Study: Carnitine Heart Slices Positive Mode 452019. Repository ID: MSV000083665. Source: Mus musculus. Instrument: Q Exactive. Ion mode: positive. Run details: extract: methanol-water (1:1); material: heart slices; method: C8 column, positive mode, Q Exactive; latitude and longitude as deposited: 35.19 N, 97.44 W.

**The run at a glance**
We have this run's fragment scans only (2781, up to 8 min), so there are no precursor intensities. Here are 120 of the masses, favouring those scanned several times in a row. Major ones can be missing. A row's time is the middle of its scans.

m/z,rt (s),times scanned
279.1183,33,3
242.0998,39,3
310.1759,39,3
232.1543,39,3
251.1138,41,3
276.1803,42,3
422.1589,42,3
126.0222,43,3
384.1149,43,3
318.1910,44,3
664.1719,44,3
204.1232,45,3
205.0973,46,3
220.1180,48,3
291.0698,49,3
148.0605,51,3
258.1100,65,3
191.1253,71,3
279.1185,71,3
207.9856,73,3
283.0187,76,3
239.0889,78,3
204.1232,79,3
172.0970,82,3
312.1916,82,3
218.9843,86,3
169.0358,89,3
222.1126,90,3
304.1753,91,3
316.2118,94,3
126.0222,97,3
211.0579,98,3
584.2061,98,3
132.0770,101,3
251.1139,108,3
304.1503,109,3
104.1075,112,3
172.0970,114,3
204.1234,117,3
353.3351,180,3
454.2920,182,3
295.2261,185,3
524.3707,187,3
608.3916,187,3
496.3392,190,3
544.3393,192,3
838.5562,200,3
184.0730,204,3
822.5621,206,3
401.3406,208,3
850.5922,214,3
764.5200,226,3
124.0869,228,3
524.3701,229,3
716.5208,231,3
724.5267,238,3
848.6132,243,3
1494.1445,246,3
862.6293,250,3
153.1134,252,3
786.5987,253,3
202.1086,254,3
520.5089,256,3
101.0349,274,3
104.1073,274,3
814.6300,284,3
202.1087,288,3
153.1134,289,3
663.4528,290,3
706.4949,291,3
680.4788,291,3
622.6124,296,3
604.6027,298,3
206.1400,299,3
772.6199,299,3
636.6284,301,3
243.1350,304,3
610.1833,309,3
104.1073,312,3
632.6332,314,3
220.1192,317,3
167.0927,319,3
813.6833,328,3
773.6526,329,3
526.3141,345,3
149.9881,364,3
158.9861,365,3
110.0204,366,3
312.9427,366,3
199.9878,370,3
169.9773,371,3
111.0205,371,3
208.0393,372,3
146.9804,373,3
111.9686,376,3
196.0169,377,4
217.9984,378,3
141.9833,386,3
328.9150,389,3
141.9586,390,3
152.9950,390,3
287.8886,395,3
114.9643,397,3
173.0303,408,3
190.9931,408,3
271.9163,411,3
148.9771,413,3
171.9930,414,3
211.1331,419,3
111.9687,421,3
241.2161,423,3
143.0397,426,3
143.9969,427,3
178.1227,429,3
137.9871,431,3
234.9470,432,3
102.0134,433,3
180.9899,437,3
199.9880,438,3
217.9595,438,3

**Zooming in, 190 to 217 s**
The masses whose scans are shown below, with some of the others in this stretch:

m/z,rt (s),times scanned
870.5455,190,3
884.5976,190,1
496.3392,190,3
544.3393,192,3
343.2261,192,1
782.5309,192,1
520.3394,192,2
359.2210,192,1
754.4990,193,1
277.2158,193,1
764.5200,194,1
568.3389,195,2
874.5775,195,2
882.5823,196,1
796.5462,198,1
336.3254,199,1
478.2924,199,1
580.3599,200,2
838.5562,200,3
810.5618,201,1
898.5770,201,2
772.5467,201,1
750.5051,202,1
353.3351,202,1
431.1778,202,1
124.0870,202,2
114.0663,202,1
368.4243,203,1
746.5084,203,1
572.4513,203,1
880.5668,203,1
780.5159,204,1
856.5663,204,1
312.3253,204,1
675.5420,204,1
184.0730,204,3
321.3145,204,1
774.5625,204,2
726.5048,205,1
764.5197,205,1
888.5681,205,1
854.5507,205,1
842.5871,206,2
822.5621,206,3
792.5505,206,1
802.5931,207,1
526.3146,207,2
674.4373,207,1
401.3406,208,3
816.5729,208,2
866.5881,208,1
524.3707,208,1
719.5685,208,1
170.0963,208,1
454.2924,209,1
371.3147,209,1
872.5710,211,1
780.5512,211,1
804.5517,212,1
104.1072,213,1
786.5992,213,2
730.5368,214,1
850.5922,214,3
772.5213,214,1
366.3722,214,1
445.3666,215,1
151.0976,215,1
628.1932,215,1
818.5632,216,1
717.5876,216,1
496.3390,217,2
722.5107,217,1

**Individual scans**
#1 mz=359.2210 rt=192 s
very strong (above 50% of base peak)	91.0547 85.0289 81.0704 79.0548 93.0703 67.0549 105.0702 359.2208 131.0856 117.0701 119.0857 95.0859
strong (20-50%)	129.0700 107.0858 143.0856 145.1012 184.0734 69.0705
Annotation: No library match. No confident formula. Fragments with one fitting formula: 145.1012 C11H13+, 143.0856 C11H11+, 131.0856 C10H11+, 129.0700 C10H9+, 119.0857 C9H11+, 117.0701 C9H9+, 107.0858 C8H11+, 105.0702 C8H9+, 95.0859 C7H11+, 93.0703 C7H9+, 91.0547 C7H7+, 85.0289 C4H5O2+, 81.0704 C6H9+, 79.0548 C6H7+, 69.0705 C5H9+, 67.0549 C5H7+. Often a marker: 91.0547 (benzyl or tropylium); isomers are possible.

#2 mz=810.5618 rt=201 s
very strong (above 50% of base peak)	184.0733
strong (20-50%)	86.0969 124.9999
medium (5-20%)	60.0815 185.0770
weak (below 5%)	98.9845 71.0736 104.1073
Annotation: Best ion formula, uncertain: C45H81NO9P+.
Peak assignments: 60.0815 = C3H10N+ | 86.0969 = C5H12N+ | 124.9999 = C2H6O4P+

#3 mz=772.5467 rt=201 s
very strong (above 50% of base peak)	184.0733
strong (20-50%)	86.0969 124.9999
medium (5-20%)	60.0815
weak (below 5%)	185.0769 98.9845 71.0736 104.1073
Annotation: Probably PC 34:3;O, C42H78NO9P, as [M+H]+. Confidence 0.87.
Peak assignments: 60.0815 = C3H10N+ | 86.0969 = C5H12N+ | 124.9999 = C2H6O4P+

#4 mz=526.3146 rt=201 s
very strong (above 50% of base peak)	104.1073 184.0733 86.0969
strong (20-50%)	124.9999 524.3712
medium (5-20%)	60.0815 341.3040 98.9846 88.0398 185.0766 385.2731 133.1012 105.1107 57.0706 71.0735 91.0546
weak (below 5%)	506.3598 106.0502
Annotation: Probably LPS 18:0, C24H48NO9P, as [M+H]+. Confidence 0.85.
Peak assignments: 57.0706 = C4H9+ | 60.0815 = C3H10N+ | 86.0969 = C5H12N+ | 88.0398 = C3H6NO2+ | 91.0546 = C7H7+ | 98.9846 = H4O4P+ | 104.1073 = C5H14NO+ | 106.0502 = C3H8NO3+ | 124.9999 = C2H6O4P+ | 133.1012 = C10H13+ | 385.2731 = C18H42O6P+

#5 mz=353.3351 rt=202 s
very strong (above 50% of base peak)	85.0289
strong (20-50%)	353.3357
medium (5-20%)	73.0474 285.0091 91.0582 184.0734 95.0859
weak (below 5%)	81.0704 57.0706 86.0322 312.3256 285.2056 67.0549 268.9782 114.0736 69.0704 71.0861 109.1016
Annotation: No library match. No confident formula. Fragments with one fitting formula: 95.0859 C7H11+, 85.0289 C4H5O2+.

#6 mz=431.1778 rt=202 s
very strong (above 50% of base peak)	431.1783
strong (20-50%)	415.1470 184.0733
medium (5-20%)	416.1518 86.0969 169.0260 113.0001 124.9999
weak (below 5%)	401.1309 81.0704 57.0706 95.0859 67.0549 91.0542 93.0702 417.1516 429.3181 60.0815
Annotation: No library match. No confident formula. Fragments with one fitting formula: 95.0859 C7H11+, 93.0702 C7H9+, 91.0542 C7H7+, 86.0969 C5H12N+, 81.0704 C6H9+, 67.0549 C5H7+, 60.0815 C3H10N+, 57.0706 C4H9+.

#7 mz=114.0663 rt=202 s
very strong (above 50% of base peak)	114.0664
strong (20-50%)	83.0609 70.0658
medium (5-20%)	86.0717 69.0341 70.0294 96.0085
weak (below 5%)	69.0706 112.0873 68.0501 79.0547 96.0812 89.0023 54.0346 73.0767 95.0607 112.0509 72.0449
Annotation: Ion formula C4H8N3O+; adduct and structure open.

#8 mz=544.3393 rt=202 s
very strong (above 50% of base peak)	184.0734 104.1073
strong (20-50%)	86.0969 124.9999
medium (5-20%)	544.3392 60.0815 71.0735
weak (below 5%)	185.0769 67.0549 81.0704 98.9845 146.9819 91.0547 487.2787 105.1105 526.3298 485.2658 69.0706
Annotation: A weak lead: LPC 20:4, C28H50NO7P, [M+H]+. Confidence 0.62.
Peak assignments: 60.0815 = C3H10N+ | 86.0969 = C5H12N+ | 104.1073 = C5H14NO+ | 124.9999 = C2H6O4P+ | 544.3392 = C28H51NO7P+ (precursor)

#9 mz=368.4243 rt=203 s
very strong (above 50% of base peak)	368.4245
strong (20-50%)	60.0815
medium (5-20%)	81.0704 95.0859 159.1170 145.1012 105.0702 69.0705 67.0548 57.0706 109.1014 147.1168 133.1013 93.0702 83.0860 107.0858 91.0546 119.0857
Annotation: Ion formula C25H54N+; adduct and structure open. A better scan would help confirm this.

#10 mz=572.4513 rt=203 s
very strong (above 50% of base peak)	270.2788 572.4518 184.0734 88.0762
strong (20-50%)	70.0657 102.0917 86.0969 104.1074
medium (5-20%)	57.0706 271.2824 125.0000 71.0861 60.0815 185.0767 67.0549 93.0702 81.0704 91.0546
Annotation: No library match. No confident formula. Fragments with one fitting formula: 104.1074 C5H14NO+, 102.0917 C5H12NO+, 93.0702 C7H9+, 91.0546 C7H7+, 88.0762 C4H10NO+, 86.0969 C5H12N+, 81.0704 C6H9+, 71.0861 C5H11+, 70.0657 C4H8N+, 67.0549 C5H7+, 60.0815 C3H10N+, 57.0706 C4H9+. Often a marker: 104.1074 (choline), 70.0657 (proline immonium); isomers are possible.

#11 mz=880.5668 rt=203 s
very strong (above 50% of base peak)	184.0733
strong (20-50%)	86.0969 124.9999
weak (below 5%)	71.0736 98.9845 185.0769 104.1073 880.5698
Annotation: Best ion formula, uncertain: C46H84NNaO11P+. Confidence 0.77. Class: Glycerophospholipids. Another ion of the same compound would help confirm this.
Peak assignments: 86.0969 = C5H12N+ | 880.5698 = C46H84NNaO11P+ (precursor)

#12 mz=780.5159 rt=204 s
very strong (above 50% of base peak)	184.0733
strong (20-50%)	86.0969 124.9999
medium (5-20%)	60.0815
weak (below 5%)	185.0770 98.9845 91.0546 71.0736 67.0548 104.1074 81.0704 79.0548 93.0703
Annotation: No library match. No confident formula. Fragments with one fitting formula: 86.0969 C5H12N+, 60.0815 C3H10N+.

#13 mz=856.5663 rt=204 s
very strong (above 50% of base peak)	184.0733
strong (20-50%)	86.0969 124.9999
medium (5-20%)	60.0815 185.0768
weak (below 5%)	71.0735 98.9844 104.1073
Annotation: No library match. No confident formula. Fragments with one fitting formula: 86.0969 C5H12N+, 60.0815 C3H10N+.

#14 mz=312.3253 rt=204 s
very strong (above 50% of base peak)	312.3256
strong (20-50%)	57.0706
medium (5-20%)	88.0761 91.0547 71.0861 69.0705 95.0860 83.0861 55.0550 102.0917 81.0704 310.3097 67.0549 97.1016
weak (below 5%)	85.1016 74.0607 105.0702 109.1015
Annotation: C20H42NO+; most likely C20H41NO as [M+H]+. No structure assigned. Confidence 0.77.
Peak assignments: 55.0550 = C4H7+ | 57.0706 = C4H9+ | 67.0549 = C5H7+ | 69.0705 = C5H9+ | 71.0861 = C5H11+ | 74.0607 = C3H8NO+ | 81.0704 = C6H9+ | 83.0861 = C6H11+ | 85.1016 = C6H13+ | 88.0761 = C4H10NO+ | 95.0860 = C7H11+ | 97.1016 = C7H13+ | 102.0917 = C5H12NO+ | 109.1015 = C8H13+ | 312.3256 = C20H42NO+ (precursor)
Candidates for C20H41NO [M+H]+, with the chance of each: Icosanamide, CCCCCCCCCCCCCCCCCCCC(N)=O 14% | something else 86%

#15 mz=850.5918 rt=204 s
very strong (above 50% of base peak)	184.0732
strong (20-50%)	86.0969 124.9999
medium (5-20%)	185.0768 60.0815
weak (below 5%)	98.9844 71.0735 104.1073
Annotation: A weak lead: PC 40:6;O, C48H84NO9P, [M+H]+. Confidence 0.68.
Peak assignments: 60.0815 = C3H10N+ | 86.0969 = C5H12N+ | 124.9999 = C2H6O4P+

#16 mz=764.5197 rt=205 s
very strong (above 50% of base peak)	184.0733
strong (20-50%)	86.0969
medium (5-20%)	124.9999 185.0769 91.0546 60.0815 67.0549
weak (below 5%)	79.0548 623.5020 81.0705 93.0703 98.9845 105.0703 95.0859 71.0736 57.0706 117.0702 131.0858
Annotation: Best ion formula, uncertain: C43H75NO8P+. Confidence 0.76. Class: Glycerophospholipids.
Peak assignments: 60.0815 = C3H10N+ | 67.0549 = C5H7+ | 79.0548 = C6H7+ | 81.0705 = C6H9+ | 86.0969 = C5H12N+ | 91.0546 = C7H7+ | 124.9999 = C2H6O4P+

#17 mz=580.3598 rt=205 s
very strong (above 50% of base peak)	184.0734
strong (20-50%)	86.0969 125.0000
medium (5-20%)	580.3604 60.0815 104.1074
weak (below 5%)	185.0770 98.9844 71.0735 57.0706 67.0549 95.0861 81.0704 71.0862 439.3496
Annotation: C28H55NO9P+; most likely C28H54NO9P as [M+H]+. No structure assigned. Confidence 0.81.
Peak assignments: 60.0815 = C3H10N+ | 86.0969 = C5H12N+ | 104.1074 = C5H14NO+ | 125.0000 = C2H6O4P+ | 580.3604 = C28H55NO9P+ (precursor)

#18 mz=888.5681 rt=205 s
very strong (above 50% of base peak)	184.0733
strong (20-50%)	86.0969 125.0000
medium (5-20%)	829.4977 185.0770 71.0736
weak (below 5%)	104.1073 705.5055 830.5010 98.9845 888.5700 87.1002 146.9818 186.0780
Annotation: Best ion formula, uncertain: C48H84NNaO10P+. Another ion of the same compound would help confirm this. Confidence 0.56.
Peak assignments: 86.0969 = C5H12N+ | 104.1073 = C5H14NO+ | 829.4977 = C45H75NaO10P+ loss of C3H9N | 888.5700 = C48H84NNaO10P+ (precursor)

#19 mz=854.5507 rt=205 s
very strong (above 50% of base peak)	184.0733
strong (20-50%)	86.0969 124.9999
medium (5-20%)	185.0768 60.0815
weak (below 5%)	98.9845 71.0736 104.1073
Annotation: A weak lead: PC 38:6;O3, C46H80NO11P, [M+H]+. Confidence 0.64.
Peak assignments: 60.0815 = C3H10N+ | 86.0969 = C5H12N+ | 124.9999 = C2H6O4P+

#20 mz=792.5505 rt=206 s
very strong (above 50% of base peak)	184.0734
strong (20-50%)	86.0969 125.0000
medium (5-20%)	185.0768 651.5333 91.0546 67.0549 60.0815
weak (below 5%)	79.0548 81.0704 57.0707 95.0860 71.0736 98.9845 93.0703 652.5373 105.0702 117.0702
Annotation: Best ion formula, uncertain: C45H79NO8P+. Confidence 0.85. Class: Glycerophospholipids.
Peak assignments: 60.0815 = C3H10N+ | 67.0549 = C5H7+ | 79.0548 = C6H7+ | 86.0969 = C5H12N+ | 91.0546 = C7H7+ | 125.0000 = C2H6O4P+

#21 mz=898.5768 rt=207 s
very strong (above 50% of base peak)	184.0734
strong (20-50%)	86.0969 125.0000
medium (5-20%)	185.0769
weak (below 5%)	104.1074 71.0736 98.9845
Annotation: Best ion formula, uncertain: C48H85NO12P+. Confidence 0.72. Class: Glycerophospholipids. Another ion of the same compound would help confirm this.
Peak assignments: 86.0969 = C5H12N+ | 125.0000 = C2H6O4P+

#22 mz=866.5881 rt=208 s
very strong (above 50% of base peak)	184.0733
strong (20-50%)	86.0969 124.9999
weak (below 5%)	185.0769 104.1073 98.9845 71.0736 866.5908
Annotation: A weak lead: PC 40:6;O2, C48H84NO10P, [M+H]+. Confidence 0.70.
Peak assignments: 86.0969 = C5H12N+ | 124.9999 = C2H6O4P+ | 866.5908 = C48H85NO10P+ (precursor)

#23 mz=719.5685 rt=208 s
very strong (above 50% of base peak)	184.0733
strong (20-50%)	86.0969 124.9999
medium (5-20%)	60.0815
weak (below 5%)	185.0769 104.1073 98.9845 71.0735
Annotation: C39H80N2O7P+; most likely C39H79N2O7P as [M+H]+. No structure assigned. Confidence 0.87.
Peak assignments: 60.0815 = C3H10N+ | 86.0969 = C5H12N+ | 124.9999 = C2H6O4P+

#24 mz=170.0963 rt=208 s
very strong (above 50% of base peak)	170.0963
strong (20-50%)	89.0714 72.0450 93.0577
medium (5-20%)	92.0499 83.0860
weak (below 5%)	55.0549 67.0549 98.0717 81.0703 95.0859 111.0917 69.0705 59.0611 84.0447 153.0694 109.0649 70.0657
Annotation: Ion formula C12H12N+; adduct and structure open.

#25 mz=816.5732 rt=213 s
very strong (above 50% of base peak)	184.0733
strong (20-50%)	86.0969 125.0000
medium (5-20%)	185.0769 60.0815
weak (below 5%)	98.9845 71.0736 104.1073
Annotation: Best ion formula, uncertain: C44H83NO10P+. Confidence 0.81. Class: Glycerophospholipids.
Peak assignments: 60.0815 = C3H10N+ | 86.0969 = C5H12N+ | 125.0000 = C2H6O4P+

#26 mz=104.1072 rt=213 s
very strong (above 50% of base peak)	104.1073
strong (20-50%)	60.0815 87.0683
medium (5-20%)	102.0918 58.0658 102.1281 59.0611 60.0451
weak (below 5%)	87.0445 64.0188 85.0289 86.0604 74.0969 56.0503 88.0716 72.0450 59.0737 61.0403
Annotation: Best ion formula, uncertain: C5H14NO+. May be an in-source fragment.

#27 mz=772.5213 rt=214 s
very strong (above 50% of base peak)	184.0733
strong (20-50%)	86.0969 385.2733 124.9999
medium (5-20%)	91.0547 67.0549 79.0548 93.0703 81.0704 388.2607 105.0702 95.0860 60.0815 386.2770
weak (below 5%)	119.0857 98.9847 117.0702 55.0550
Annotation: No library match. No confident formula. Fragments with one fitting formula: 105.0702 C8H9+, 95.0860 C7H11+, 93.0703 C7H9+, 91.0547 C7H7+, 86.0969 C5H12N+, 81.0704 C6H9+, 79.0548 C6H7+, 67.0549 C5H7+, 60.0815 C3H10N+.

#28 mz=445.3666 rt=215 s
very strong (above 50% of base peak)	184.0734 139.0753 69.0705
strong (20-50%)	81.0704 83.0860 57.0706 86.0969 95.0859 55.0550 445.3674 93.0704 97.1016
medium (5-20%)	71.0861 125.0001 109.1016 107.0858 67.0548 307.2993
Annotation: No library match. No confident formula. Fragments with one fitting formula: 109.1016 C8H13+, 107.0858 C8H11+, 97.1016 C7H13+, 95.0859 C7H11+, 93.0704 C7H9+, 86.0969 C5H12N+, 83.0860 C6H11+, 81.0704 C6H9+, 71.0861 C5H11+, 69.0705 C5H9+, 67.0548 C5H7+, 57.0706 C4H9+, 55.0550 C4H7+.

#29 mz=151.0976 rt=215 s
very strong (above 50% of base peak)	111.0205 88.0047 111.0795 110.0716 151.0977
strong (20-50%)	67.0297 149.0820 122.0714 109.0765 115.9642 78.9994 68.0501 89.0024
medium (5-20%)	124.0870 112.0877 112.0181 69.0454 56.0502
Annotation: Ion formula C7H11N4+; adduct and structure open. Confidence 0.91.
Peak assignments: 56.0502 = C3H6N+ loss of C4H5N3 | 67.0297 = C3H3N2+ loss of C4H8N2 | 68.0501 = C4H6N+ loss of C3H5N3 | 69.0454 = C3H5N2+ loss of C4H6N2 | 109.0765 = C6H9N2+ loss of CH2N2 | 110.0716 = C5H8N3+ loss of C2H3N | 112.0877 = C5H10N3+ loss of C2HN | 122.0714 = C6H8N3+ loss of CH3N | 124.0870 = C6H10N3+ loss of HCN | 151.0977 = C7H11N4+ (precursor)

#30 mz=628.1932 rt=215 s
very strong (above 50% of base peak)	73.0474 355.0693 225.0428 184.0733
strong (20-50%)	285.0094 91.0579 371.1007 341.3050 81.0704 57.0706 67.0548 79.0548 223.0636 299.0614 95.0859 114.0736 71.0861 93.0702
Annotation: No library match. No confident formula. Fragments with one fitting formula: 95.0859 C7H11+, 93.0702 C7H9+, 81.0704 C6H9+, 79.0548 C6H7+, 71.0861 C5H11+, 67.0548 C5H7+, 57.0706 C4H9+.

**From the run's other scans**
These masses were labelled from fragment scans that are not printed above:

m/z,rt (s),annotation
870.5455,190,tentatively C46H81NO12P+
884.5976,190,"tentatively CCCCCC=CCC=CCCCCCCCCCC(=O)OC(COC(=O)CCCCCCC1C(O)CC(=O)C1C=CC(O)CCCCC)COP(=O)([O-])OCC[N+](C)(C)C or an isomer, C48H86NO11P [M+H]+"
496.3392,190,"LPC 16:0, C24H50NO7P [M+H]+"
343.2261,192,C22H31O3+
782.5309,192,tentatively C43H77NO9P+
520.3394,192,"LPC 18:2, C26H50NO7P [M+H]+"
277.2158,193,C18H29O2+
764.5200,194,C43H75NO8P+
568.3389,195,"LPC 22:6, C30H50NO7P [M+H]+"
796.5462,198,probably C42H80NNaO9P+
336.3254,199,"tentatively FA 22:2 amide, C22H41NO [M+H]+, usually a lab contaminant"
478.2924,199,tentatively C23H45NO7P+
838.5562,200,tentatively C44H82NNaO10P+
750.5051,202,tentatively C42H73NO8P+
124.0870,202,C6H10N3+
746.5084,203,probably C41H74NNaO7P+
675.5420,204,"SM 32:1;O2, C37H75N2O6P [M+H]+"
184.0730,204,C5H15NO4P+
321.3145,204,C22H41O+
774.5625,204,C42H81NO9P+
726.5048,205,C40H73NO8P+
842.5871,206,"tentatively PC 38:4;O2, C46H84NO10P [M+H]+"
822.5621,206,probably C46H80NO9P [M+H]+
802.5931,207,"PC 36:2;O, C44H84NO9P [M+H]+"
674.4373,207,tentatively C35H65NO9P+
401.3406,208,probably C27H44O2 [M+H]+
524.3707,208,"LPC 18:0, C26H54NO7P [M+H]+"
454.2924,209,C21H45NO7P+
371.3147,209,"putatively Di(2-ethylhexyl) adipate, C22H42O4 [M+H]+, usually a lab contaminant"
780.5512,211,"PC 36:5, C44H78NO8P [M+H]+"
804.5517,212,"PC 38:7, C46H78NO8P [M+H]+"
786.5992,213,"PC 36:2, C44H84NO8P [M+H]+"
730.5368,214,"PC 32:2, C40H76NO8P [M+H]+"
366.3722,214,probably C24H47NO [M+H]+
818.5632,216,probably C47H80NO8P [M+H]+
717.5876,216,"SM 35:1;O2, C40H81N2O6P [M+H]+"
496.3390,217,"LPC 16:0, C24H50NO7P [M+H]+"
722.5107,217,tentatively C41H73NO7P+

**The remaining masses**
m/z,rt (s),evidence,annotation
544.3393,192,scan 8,"tentatively LPC 20:4, C28H50NO7P [M+H]+"
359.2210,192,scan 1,unlabelled
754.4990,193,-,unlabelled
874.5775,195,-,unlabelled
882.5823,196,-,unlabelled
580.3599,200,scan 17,probably C28H54NO9P [M+H]+
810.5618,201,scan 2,tentatively C45H81NO9P+
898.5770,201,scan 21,tentatively C48H85NO12P+
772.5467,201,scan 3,"likely PC 34:3;O, C42H78NO9P [M+H]+"
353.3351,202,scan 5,unlabelled
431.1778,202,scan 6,unlabelled
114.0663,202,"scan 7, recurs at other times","probably C4H8N3O+ (perhaps background, or a peak's tail)"
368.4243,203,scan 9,probably C25H54N+
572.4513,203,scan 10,unlabelled
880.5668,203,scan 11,tentatively C46H84NNaO11P+
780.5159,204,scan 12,unlabelled
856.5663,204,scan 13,unlabelled
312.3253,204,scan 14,probably C20H41NO [M+H]+
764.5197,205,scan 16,tentatively C43H75NO8P+
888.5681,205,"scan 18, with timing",probably [M+Na]+ of the molecule that gives 866.5881 (tentatively PC 40:6;O2)
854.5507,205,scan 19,"tentatively PC 38:6;O3, C46H80NO11P [M+H]+"
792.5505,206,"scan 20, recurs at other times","tentatively C45H79NO8P+ (perhaps background, or a peak's tail)"
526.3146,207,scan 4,"likely LPS 18:0, C24H48NO9P [M+H]+"
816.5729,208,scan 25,tentatively C44H83NO10P+
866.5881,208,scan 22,"tentatively PC 40:6;O2, C48H84NO10P [M+H]+"
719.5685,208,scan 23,probably C39H79N2O7P [M+H]+
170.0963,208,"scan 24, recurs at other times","probably C12H12N+ (perhaps background, or a peak's tail)"
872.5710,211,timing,probably [M+Na]+ of the molecule that gives 850.5922 (tentatively PC 40:6;O)
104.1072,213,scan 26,tentatively C5H14NO+
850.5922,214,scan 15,"tentatively PC 40:6;O, C48H84NO9P [M+H]+"
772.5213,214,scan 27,unlabelled
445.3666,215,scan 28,unlabelled
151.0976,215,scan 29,C7H11N4+
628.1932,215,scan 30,unlabelled

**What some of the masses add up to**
- At 208 s, 2 masses probably come from one molecule, tentatively PC 40:6;O2 (C48H84NO10P): 866.5881 [M+H]+ and 888.5681 [M+Na]+.
- At 214 s, 2 masses probably come from one molecule, tentatively PC 40:6;O (C48H84NO9P): 850.5922 [M+H]+ and 872.5710 [M+Na]+.